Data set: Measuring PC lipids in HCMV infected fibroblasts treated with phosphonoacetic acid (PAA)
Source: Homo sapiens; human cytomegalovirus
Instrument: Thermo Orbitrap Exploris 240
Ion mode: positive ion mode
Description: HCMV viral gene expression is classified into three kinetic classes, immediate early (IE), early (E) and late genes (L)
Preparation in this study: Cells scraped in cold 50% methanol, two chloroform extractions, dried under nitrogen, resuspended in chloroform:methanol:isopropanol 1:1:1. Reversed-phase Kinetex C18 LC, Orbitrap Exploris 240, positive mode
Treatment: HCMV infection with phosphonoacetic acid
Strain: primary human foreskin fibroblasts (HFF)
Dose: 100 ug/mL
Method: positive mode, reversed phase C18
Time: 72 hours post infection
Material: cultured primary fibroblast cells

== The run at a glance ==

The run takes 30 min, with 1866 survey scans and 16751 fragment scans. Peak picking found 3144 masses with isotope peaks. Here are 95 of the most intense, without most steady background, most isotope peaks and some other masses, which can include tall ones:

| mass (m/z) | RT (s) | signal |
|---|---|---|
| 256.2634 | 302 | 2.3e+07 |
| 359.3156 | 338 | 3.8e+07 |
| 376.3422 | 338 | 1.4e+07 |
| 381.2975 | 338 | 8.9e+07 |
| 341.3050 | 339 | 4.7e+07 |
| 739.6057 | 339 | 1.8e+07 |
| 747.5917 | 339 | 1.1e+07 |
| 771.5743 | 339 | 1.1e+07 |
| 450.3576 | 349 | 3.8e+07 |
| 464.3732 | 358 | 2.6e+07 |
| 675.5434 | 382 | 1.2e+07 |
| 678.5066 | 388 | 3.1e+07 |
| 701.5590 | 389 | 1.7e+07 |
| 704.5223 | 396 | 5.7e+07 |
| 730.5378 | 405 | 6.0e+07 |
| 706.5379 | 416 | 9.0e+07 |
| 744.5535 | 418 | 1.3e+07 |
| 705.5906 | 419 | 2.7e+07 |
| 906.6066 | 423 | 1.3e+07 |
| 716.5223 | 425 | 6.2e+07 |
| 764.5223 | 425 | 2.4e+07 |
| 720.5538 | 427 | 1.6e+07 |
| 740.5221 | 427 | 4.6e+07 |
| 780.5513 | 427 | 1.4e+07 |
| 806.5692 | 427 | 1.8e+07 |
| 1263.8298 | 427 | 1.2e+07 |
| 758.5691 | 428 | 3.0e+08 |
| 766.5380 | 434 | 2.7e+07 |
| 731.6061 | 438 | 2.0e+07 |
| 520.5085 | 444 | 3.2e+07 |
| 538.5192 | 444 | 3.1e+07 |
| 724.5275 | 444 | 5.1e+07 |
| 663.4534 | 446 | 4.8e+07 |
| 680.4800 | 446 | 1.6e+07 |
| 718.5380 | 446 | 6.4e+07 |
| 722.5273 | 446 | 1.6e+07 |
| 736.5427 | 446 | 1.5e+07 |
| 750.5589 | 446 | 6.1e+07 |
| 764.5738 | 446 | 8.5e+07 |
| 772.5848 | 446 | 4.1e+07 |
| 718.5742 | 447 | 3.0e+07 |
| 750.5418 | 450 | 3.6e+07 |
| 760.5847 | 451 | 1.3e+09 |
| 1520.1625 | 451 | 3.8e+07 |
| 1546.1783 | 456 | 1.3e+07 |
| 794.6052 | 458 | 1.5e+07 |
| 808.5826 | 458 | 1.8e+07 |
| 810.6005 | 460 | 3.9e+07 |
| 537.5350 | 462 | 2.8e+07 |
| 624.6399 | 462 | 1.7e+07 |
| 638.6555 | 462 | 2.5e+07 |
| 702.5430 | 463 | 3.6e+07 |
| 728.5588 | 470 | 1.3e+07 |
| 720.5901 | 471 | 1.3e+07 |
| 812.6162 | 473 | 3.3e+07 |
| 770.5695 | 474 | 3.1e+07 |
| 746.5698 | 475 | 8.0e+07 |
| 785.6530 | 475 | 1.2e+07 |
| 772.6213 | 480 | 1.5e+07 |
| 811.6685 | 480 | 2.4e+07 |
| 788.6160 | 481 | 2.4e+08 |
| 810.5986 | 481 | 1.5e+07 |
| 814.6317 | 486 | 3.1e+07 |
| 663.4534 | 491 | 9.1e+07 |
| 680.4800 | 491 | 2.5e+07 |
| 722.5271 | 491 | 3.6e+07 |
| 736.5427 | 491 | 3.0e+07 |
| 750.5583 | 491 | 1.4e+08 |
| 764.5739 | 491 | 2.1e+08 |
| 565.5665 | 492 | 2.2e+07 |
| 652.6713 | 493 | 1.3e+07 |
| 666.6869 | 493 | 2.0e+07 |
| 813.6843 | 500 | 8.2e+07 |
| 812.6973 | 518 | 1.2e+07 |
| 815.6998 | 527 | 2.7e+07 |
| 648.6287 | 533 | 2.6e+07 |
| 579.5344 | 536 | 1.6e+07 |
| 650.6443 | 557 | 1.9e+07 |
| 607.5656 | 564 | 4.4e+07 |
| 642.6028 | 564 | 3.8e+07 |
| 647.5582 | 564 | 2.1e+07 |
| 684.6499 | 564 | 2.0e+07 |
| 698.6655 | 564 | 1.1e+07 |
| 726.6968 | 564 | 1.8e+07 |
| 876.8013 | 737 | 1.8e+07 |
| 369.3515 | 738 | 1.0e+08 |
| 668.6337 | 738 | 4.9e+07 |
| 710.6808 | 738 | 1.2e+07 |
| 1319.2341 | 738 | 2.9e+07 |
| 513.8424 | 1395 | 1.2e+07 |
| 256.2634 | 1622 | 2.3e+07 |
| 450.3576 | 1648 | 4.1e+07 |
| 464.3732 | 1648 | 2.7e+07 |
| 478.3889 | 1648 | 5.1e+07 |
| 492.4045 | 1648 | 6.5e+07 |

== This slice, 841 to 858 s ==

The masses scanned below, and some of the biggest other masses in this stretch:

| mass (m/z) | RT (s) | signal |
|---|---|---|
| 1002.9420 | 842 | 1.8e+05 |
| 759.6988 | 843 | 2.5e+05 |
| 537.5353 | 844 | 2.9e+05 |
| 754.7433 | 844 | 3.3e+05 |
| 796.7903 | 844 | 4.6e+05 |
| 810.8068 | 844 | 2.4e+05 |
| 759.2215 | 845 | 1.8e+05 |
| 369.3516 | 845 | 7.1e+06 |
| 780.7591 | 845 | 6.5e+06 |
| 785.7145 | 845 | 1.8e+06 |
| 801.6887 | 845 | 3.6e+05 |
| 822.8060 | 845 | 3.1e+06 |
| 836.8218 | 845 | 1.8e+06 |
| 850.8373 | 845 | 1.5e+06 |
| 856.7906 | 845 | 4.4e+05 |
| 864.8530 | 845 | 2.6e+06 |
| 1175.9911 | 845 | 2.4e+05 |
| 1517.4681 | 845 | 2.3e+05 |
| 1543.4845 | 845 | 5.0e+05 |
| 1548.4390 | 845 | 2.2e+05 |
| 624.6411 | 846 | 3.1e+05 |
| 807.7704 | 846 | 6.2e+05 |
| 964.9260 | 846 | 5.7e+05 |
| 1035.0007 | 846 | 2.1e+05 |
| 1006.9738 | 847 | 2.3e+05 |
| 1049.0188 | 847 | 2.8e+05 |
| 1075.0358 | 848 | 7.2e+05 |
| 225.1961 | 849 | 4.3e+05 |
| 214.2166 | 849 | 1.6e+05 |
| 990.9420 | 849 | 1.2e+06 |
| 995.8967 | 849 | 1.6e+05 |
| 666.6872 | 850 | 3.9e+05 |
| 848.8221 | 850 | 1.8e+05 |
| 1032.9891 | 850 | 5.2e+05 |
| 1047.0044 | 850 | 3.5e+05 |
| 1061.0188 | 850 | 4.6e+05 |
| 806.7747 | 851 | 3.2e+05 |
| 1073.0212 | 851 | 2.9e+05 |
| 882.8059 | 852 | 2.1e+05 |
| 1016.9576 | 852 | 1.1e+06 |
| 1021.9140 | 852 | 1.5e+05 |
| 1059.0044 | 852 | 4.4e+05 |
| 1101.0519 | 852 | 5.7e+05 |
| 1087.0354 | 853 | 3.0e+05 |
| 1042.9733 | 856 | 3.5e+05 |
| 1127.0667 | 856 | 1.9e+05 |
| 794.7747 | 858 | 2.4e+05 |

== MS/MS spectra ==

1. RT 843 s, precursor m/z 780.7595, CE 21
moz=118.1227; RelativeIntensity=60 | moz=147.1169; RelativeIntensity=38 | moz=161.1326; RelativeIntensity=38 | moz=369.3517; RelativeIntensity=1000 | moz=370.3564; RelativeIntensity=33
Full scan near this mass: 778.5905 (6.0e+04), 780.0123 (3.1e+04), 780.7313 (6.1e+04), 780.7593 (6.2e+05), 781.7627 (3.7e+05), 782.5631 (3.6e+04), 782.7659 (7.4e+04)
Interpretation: The ion is C53H98NO2+. (p = 1.00). Likely class: Steroids and steroid derivatives.
Peak formulas, by exact mass: m/z 369.3517 C27H45+

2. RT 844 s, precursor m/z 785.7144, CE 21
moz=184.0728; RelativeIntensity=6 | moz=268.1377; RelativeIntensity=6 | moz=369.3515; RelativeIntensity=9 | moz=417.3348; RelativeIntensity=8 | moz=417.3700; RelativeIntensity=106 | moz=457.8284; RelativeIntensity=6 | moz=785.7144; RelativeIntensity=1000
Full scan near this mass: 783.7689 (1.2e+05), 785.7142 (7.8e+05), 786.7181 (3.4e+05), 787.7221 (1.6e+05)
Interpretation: Comes out with scan 1, and the two masses fit one molecule, C53H94O2, as [M+NH4]+ there and [M+Na]+ here. Likely the lipid CE 26:1 (C53H94O2, [M+Na]+). (p = 0.73).
Peak formulas, by exact mass: m/z 785.7144 C53H94NaO2+ precursor | m/z 417.3700 C26H50NaO2+ | m/z 369.3515 C27H45+

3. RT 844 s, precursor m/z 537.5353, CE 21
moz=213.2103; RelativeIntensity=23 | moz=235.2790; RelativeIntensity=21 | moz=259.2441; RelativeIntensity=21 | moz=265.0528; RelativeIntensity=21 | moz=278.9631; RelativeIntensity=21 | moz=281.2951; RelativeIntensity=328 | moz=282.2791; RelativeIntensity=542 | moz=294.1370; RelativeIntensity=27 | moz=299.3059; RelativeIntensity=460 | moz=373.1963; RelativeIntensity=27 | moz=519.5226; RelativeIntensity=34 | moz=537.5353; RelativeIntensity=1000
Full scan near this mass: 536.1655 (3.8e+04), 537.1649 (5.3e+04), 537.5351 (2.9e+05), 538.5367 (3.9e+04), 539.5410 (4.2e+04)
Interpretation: Likely N-[2-(hexadecanoylamino)ethyl]hexadecanamide, CCCCCCCCCCCCCCCC(=O)NCCNC(=O)CCCCCCCCCCCCCCC or a close isomer (C34H68N2O2, [M+H]+). (p = 0.71). Likely class: Fatty Acyls.
Peak formulas, by exact mass: m/z 537.5353 C34H69N2O2+ precursor | m/z 299.3059 C18H39N2O+ | m/z 282.2791 C18H36NO+ | m/z 281.2951 C18H37N2+

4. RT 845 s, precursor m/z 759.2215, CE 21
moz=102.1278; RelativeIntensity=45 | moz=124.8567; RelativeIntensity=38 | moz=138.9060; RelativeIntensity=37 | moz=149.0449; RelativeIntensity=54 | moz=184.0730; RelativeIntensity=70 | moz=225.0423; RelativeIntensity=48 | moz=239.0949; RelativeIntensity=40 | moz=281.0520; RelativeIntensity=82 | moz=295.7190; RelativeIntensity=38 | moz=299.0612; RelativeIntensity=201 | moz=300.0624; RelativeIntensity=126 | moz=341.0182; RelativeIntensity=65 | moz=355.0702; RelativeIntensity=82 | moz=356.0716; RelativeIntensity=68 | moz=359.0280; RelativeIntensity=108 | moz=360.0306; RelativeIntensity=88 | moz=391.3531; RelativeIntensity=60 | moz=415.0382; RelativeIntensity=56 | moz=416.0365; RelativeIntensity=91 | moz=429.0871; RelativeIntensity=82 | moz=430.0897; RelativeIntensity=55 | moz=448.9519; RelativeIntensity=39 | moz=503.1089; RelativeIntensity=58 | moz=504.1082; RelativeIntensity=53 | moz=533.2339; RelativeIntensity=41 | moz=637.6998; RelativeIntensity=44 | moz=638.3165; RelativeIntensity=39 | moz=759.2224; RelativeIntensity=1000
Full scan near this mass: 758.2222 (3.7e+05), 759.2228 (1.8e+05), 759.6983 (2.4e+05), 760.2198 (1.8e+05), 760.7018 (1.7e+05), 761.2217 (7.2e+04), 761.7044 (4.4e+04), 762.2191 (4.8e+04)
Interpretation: No confident formula. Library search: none. The spectrum may be mixed.

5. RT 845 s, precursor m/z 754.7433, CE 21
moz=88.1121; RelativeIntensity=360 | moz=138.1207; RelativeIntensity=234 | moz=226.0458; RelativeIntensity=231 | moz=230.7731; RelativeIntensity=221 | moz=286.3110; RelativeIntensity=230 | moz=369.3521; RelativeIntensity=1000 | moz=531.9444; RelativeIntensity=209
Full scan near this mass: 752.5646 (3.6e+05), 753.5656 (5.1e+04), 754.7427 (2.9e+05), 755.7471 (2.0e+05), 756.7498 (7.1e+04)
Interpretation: Tentative composition C51H96NO2+. (p = 0.82). Likely class: Steroids and steroid derivatives.
Peak formulas, by exact mass: m/z 369.3521 C27H45+ | m/z 286.3110 C18H40NO+

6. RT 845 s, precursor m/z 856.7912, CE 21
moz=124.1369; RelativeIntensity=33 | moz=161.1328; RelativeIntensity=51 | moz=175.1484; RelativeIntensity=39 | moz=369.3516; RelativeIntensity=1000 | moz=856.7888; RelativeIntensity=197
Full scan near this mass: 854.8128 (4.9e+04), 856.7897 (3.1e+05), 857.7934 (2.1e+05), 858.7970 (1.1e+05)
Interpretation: Tentatively the lipid CE 32:5 (C59H98O2, [M+NH4]+). (p = 0.57).
Peak formulas, by exact mass: m/z 856.7888 C59H102NO2+ precursor | m/z 369.3516 C27H45+ | m/z 161.1328 C12H17+

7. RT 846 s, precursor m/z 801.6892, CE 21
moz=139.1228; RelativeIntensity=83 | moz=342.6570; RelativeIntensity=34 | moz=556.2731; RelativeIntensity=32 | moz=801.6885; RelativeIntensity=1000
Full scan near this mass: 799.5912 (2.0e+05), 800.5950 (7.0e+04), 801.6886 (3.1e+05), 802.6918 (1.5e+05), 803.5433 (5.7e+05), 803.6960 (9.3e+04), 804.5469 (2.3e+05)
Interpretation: Appears at about the same time as scan 2, and the two masses fit one molecule, C53H94O2, as [M+Na]+ there and [M+K]+ here. So this ion is probably C53H94KO2+.

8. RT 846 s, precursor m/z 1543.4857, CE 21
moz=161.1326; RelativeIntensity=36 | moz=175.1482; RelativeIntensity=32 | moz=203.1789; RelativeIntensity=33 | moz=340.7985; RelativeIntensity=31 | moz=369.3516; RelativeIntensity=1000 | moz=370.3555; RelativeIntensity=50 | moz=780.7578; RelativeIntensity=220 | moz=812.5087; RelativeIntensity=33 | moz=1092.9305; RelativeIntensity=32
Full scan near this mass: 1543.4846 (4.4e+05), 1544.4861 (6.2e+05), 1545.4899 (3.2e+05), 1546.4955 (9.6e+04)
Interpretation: Comes out with scan 2, and together they fit one molecule, C53H94O2, as [M+Na]+ there and [2M+NH4]+ here. Likely the lipid CE 26:1 (C53H94O2, [2M+NH4]+). This ion alone may not settle the call. (p = 0.73).
Peak formulas, by exact mass: m/z 369.3516 C27H45+

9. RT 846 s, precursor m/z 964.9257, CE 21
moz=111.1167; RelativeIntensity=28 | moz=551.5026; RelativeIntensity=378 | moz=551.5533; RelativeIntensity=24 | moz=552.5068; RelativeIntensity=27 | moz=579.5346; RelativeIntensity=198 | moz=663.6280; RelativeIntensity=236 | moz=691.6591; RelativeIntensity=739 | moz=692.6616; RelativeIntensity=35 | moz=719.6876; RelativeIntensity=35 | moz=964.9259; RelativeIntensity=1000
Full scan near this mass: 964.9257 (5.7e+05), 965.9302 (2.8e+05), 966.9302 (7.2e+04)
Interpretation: Level 3: TG 58:0 | C61H118O6 | [M+NH4]+.
Peak formulas, by exact mass: m/z 964.9259 C61H122NO6+ precursor | m/z 691.6591 C45H87O4+ | m/z 663.6280 C43H83O4+ | m/z 579.5346 C37H71O4+ | m/z 551.5026 C35H67O4+

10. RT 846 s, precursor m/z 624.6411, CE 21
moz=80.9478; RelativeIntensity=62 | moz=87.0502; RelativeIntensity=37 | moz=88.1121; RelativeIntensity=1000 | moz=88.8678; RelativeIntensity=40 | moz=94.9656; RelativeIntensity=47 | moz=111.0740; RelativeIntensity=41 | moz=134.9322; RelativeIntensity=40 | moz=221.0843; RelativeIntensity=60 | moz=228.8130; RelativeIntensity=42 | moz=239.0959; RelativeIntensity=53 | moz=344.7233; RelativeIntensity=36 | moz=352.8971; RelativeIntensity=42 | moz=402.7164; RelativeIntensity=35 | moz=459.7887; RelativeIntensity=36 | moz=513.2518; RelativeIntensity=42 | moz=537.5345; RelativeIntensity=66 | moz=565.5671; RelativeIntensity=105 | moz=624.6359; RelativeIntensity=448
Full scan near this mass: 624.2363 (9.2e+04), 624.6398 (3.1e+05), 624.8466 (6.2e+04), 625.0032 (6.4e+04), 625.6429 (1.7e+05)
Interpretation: Mass differences fit C3H9N to 565.5671. No confident formula. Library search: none.

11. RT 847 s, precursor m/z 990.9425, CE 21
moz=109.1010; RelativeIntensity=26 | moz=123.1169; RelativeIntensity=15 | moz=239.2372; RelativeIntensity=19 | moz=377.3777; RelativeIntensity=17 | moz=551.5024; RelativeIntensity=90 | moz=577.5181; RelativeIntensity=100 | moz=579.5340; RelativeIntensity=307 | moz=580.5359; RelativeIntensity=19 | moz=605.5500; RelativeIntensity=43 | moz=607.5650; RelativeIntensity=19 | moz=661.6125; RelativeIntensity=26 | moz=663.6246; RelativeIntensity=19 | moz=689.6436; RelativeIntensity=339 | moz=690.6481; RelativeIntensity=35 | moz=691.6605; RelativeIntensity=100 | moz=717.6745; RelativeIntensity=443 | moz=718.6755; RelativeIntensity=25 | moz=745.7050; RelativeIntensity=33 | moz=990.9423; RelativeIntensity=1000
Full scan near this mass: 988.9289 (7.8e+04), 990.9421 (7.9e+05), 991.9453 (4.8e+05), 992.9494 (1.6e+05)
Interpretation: Level 3: TG 60:1 | C63H120O6 | [M+NH4]+. Sum composition; the individual chains are not resolved.
Peak formulas, by exact mass: m/z 990.9423 C63H124NO6+ precursor | m/z 745.7050 C49H93O4+ | m/z 717.6745 C47H89O4+ | m/z 691.6605 C45H87O4+ | m/z 689.6436 C45H85O4+ | m/z 661.6125 C43H81O4+ | m/z 607.5650 C39H75O4+ | m/z 605.5500 C39H73O4+ | m/z 579.5340 C37H71O4+ | m/z 577.5181 C37H69O4+ | m/z 551.5024 C35H67O4+ | m/z 239.2372 C16H31O+ | m/z 109.1010 C8H13+

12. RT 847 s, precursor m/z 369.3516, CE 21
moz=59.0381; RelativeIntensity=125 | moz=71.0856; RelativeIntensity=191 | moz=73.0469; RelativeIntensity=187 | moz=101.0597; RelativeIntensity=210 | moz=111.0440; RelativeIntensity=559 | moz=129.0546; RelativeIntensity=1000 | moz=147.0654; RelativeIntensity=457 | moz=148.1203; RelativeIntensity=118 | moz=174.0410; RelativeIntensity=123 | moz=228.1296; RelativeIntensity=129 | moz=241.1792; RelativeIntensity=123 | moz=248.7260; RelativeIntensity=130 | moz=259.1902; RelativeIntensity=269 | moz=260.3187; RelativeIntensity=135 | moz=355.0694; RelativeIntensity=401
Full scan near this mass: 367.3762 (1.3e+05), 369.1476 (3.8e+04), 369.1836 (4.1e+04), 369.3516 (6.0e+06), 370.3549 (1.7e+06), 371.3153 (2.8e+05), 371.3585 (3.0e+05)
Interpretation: The ion is C27H45+. A better scan would help confirm this. Much of the strong signal is not assigned to this ion.

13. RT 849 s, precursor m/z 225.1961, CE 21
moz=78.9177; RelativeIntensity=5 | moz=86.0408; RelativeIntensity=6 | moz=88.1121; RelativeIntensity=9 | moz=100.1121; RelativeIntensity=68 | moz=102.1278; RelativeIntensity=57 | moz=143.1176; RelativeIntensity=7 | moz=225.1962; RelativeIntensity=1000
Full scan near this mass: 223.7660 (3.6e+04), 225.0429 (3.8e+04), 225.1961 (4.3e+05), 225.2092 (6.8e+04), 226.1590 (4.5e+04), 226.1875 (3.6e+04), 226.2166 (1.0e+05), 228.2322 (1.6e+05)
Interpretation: Best structure, with high confidence: Dicyclohexylurea, O=C(NC1CCCCC1)NC1CCCCC1 (C13H24N2O, [M+H]+). (p = 0.92). Likely class: Organic carbonic acids and derivatives.
Peak formulas, by exact mass: m/z 225.1962 C13H25N2O+ precursor | m/z 143.1176 C7H15N2O+ (piece *NC(=O)NC1CCCCC1) | m/z 102.1278 C6H16N+ | m/z 100.1121 C6H14N+ (piece *NC1CCCCC1) | m/z 88.1121 C5H14N+
Chance of each structure for C13H24N2O [M+H]+: Dicyclohexylurea, O=C(NC1CCCCC1)NC1CCCCC1 0.92 | something else 0.08

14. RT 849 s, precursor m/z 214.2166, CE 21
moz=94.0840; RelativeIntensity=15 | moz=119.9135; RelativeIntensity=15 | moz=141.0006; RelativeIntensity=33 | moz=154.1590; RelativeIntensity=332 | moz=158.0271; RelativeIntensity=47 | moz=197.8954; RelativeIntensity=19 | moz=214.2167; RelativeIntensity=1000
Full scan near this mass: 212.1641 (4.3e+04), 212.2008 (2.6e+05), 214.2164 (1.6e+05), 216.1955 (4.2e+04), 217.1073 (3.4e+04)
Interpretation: C13H28NO+; most likely C13H27NO as [M+H]+. No structure assigned. (p = 0.94).
Peak formulas, by exact mass: m/z 214.2167 C13H28NO+ precursor | m/z 154.1590 C10H20N+ loss of C3H8O

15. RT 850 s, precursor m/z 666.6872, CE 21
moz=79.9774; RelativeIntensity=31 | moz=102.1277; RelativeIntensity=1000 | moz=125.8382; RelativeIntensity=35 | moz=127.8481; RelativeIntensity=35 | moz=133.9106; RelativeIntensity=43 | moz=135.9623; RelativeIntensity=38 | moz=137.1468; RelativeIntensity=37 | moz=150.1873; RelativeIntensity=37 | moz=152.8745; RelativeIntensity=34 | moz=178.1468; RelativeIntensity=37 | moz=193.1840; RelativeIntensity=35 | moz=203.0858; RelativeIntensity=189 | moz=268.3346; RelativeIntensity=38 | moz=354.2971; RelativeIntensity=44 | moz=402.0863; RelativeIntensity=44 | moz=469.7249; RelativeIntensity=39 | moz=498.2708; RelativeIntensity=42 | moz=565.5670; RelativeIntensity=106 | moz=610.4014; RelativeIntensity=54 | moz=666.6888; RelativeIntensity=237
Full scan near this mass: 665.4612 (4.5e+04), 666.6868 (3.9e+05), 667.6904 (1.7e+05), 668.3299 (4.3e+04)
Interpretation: Formula candidates: C42H88N3O2+, score 0.21. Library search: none.

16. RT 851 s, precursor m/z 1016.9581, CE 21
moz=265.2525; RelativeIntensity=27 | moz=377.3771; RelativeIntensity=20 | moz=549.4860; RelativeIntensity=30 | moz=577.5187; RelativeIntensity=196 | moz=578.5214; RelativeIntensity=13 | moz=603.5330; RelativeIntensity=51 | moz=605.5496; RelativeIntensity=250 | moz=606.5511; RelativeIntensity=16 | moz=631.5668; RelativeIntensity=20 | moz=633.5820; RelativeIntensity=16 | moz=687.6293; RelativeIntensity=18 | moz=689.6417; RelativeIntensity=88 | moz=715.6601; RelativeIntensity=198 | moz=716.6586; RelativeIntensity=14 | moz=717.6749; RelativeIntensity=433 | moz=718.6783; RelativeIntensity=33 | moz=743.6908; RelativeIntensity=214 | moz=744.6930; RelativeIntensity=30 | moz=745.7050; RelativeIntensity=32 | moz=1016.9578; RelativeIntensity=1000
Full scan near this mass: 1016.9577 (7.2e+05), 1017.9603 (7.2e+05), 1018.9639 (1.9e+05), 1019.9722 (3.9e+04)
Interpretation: Lipid: TG 62:2 (C65H122O6, [M+NH4]+). Sum composition; the individual chains are not resolved.
Peak formulas, by exact mass: m/z 1016.9578 C65H126NO6+ precursor | m/z 745.7050 C49H93O4+ | m/z 743.6908 C49H91O4+ | m/z 717.6749 C47H89O4+ | m/z 715.6601 C47H87O4+ | m/z 687.6293 C45H83O4+ | m/z 631.5668 C41H75O4+ | m/z 605.5496 C39H73O4+ | m/z 603.5330 C39H71O4+ | m/z 577.5187 C37H69O4+ | m/z 377.3771 C26H49O+ | m/z 265.2525 C18H33O+

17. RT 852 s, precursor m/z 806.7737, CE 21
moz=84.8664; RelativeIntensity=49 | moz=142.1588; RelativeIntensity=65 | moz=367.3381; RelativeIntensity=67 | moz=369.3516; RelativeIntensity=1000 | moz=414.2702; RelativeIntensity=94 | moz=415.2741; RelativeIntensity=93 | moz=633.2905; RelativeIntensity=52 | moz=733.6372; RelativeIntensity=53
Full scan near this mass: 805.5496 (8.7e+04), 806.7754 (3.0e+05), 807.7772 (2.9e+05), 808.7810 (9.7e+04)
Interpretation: C55H100NO2+; most likely C55H96O2 as [M+NH4]+. No structure assigned. (p = 0.90). Likely class: Steroids and steroid derivatives. A better scan would help confirm this.
Peak formulas, by exact mass: m/z 369.3516 C27H45+

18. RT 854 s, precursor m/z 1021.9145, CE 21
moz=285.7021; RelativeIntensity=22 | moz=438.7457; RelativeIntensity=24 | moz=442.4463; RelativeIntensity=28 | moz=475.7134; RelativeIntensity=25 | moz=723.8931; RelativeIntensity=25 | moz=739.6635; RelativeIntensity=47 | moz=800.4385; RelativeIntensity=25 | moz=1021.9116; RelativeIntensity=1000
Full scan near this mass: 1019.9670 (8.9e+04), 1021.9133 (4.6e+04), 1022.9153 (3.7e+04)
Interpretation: Elutes with scan 16, and the two masses fit one molecule, C65H122O6, as [M+NH4]+ there and [M+Na]+ here. So this ion is probably C65H122NaO6+.

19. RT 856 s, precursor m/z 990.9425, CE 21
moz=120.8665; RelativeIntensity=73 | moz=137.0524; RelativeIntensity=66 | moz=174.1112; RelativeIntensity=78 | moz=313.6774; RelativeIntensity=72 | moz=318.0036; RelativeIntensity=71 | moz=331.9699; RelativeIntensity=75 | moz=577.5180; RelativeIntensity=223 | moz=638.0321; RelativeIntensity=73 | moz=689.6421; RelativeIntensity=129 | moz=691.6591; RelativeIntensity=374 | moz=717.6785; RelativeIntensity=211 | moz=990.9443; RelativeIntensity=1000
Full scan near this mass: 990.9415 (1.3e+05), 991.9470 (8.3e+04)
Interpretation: Level 3: TG 60:1 | C63H120O6 | [M+NH4]+. Only the total of carbons and double bonds is known.
Peak formulas, by exact mass: m/z 990.9443 C63H124NO6+ precursor | m/z 691.6591 C45H87O4+ | m/z 689.6421 C45H85O4+ | m/z 577.5180 C37H69O4+

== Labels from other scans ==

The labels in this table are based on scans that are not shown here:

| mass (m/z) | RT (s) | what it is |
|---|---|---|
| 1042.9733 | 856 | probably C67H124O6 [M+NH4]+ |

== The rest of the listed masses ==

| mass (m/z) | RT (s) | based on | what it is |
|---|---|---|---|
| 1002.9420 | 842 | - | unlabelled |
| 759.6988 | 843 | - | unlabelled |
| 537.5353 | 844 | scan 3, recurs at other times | likely N-[2-(hexadecanoylamino)ethyl]hexadecanamide or an isomer, C34H68N2O2 [M+H]+, usually a lab contaminant (perhaps background, or a peak's tail) |
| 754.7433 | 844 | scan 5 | tentatively C51H96NO2+ |
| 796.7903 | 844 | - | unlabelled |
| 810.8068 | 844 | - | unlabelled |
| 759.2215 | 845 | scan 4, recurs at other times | unlabelled (perhaps background, or a peak's tail) |
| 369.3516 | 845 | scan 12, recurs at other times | probably C27H45+ (the spectrum may be mixed) (perhaps background, or a peak's tail) |
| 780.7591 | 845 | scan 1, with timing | probably [M+NH4]+ of the molecule that gives 785.7145 (likely CE 26:1) |
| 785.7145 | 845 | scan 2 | likely CE 26:1, C53H94O2 [M+Na]+ |
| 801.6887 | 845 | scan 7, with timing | probably [M+K]+ of the molecule that gives 785.7145 (likely CE 26:1) |
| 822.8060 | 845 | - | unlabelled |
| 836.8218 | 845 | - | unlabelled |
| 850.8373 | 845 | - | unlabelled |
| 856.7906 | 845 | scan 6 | tentatively CE 32:5, C59H98O2 [M+NH4]+ |
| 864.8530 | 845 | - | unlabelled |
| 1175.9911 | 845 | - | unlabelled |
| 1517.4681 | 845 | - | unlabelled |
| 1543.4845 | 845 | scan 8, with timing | probably [2M+NH4]+ of the molecule that gives 785.7145 (likely CE 26:1) |
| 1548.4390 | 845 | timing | probably [2M+Na]+ of the molecule that gives 785.7145 (likely CE 26:1) |
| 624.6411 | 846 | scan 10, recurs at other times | unlabelled (perhaps background, or a peak's tail) |
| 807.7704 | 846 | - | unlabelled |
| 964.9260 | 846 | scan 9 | TG 58:0, C61H118O6 [M+NH4]+ |
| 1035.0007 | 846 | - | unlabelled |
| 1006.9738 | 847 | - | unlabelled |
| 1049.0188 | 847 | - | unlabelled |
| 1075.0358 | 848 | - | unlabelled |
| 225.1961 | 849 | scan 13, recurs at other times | Dicyclohexylurea, C13H24N2O [M+H]+, usually a lab contaminant (perhaps background, or a peak's tail) |
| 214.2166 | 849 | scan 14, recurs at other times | probably C13H27NO [M+H]+ (perhaps background, or a peak's tail) |
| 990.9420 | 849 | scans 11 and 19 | TG 60:1, C63H120O6 [M+NH4]+ |
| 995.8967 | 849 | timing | probably [M+Na]+ of the molecule that gives 990.9420 (TG 60:1) |
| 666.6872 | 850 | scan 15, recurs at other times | unlabelled (perhaps background, or a peak's tail) |
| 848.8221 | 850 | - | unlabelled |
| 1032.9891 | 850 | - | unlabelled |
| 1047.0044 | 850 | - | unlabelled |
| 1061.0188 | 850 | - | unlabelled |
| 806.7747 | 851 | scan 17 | probably C55H96O2 [M+NH4]+ |
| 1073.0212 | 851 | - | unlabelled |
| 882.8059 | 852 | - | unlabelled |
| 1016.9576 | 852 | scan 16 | TG 62:2, C65H122O6 [M+NH4]+ |
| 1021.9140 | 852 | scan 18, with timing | probably [M+Na]+ of the molecule that gives 1016.9576 (TG 62:2) |
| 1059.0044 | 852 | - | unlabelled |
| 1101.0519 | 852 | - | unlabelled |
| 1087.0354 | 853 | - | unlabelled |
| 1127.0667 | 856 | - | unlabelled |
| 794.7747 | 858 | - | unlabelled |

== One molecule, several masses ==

- At 845 s, 5 masses probably come from one molecule, likely CE 26:1 (C53H94O2): 785.7145 [M+Na]+, 780.7591 [M+NH4]+, 801.6887 [M+K]+, 1548.4390 [2M+Na]+ and 1543.4845 [2M+NH4]+.
- At 849 s, 2 masses probably come from one molecule, TG 60:1 (C63H120O6): 990.9420 [M+NH4]+ and 995.8967 [M+Na]+.
- At 852 s, 2 masses probably come from one molecule, TG 62:2 (C65H122O6): 1016.9576 [M+NH4]+ and 1021.9140 [M+Na]+.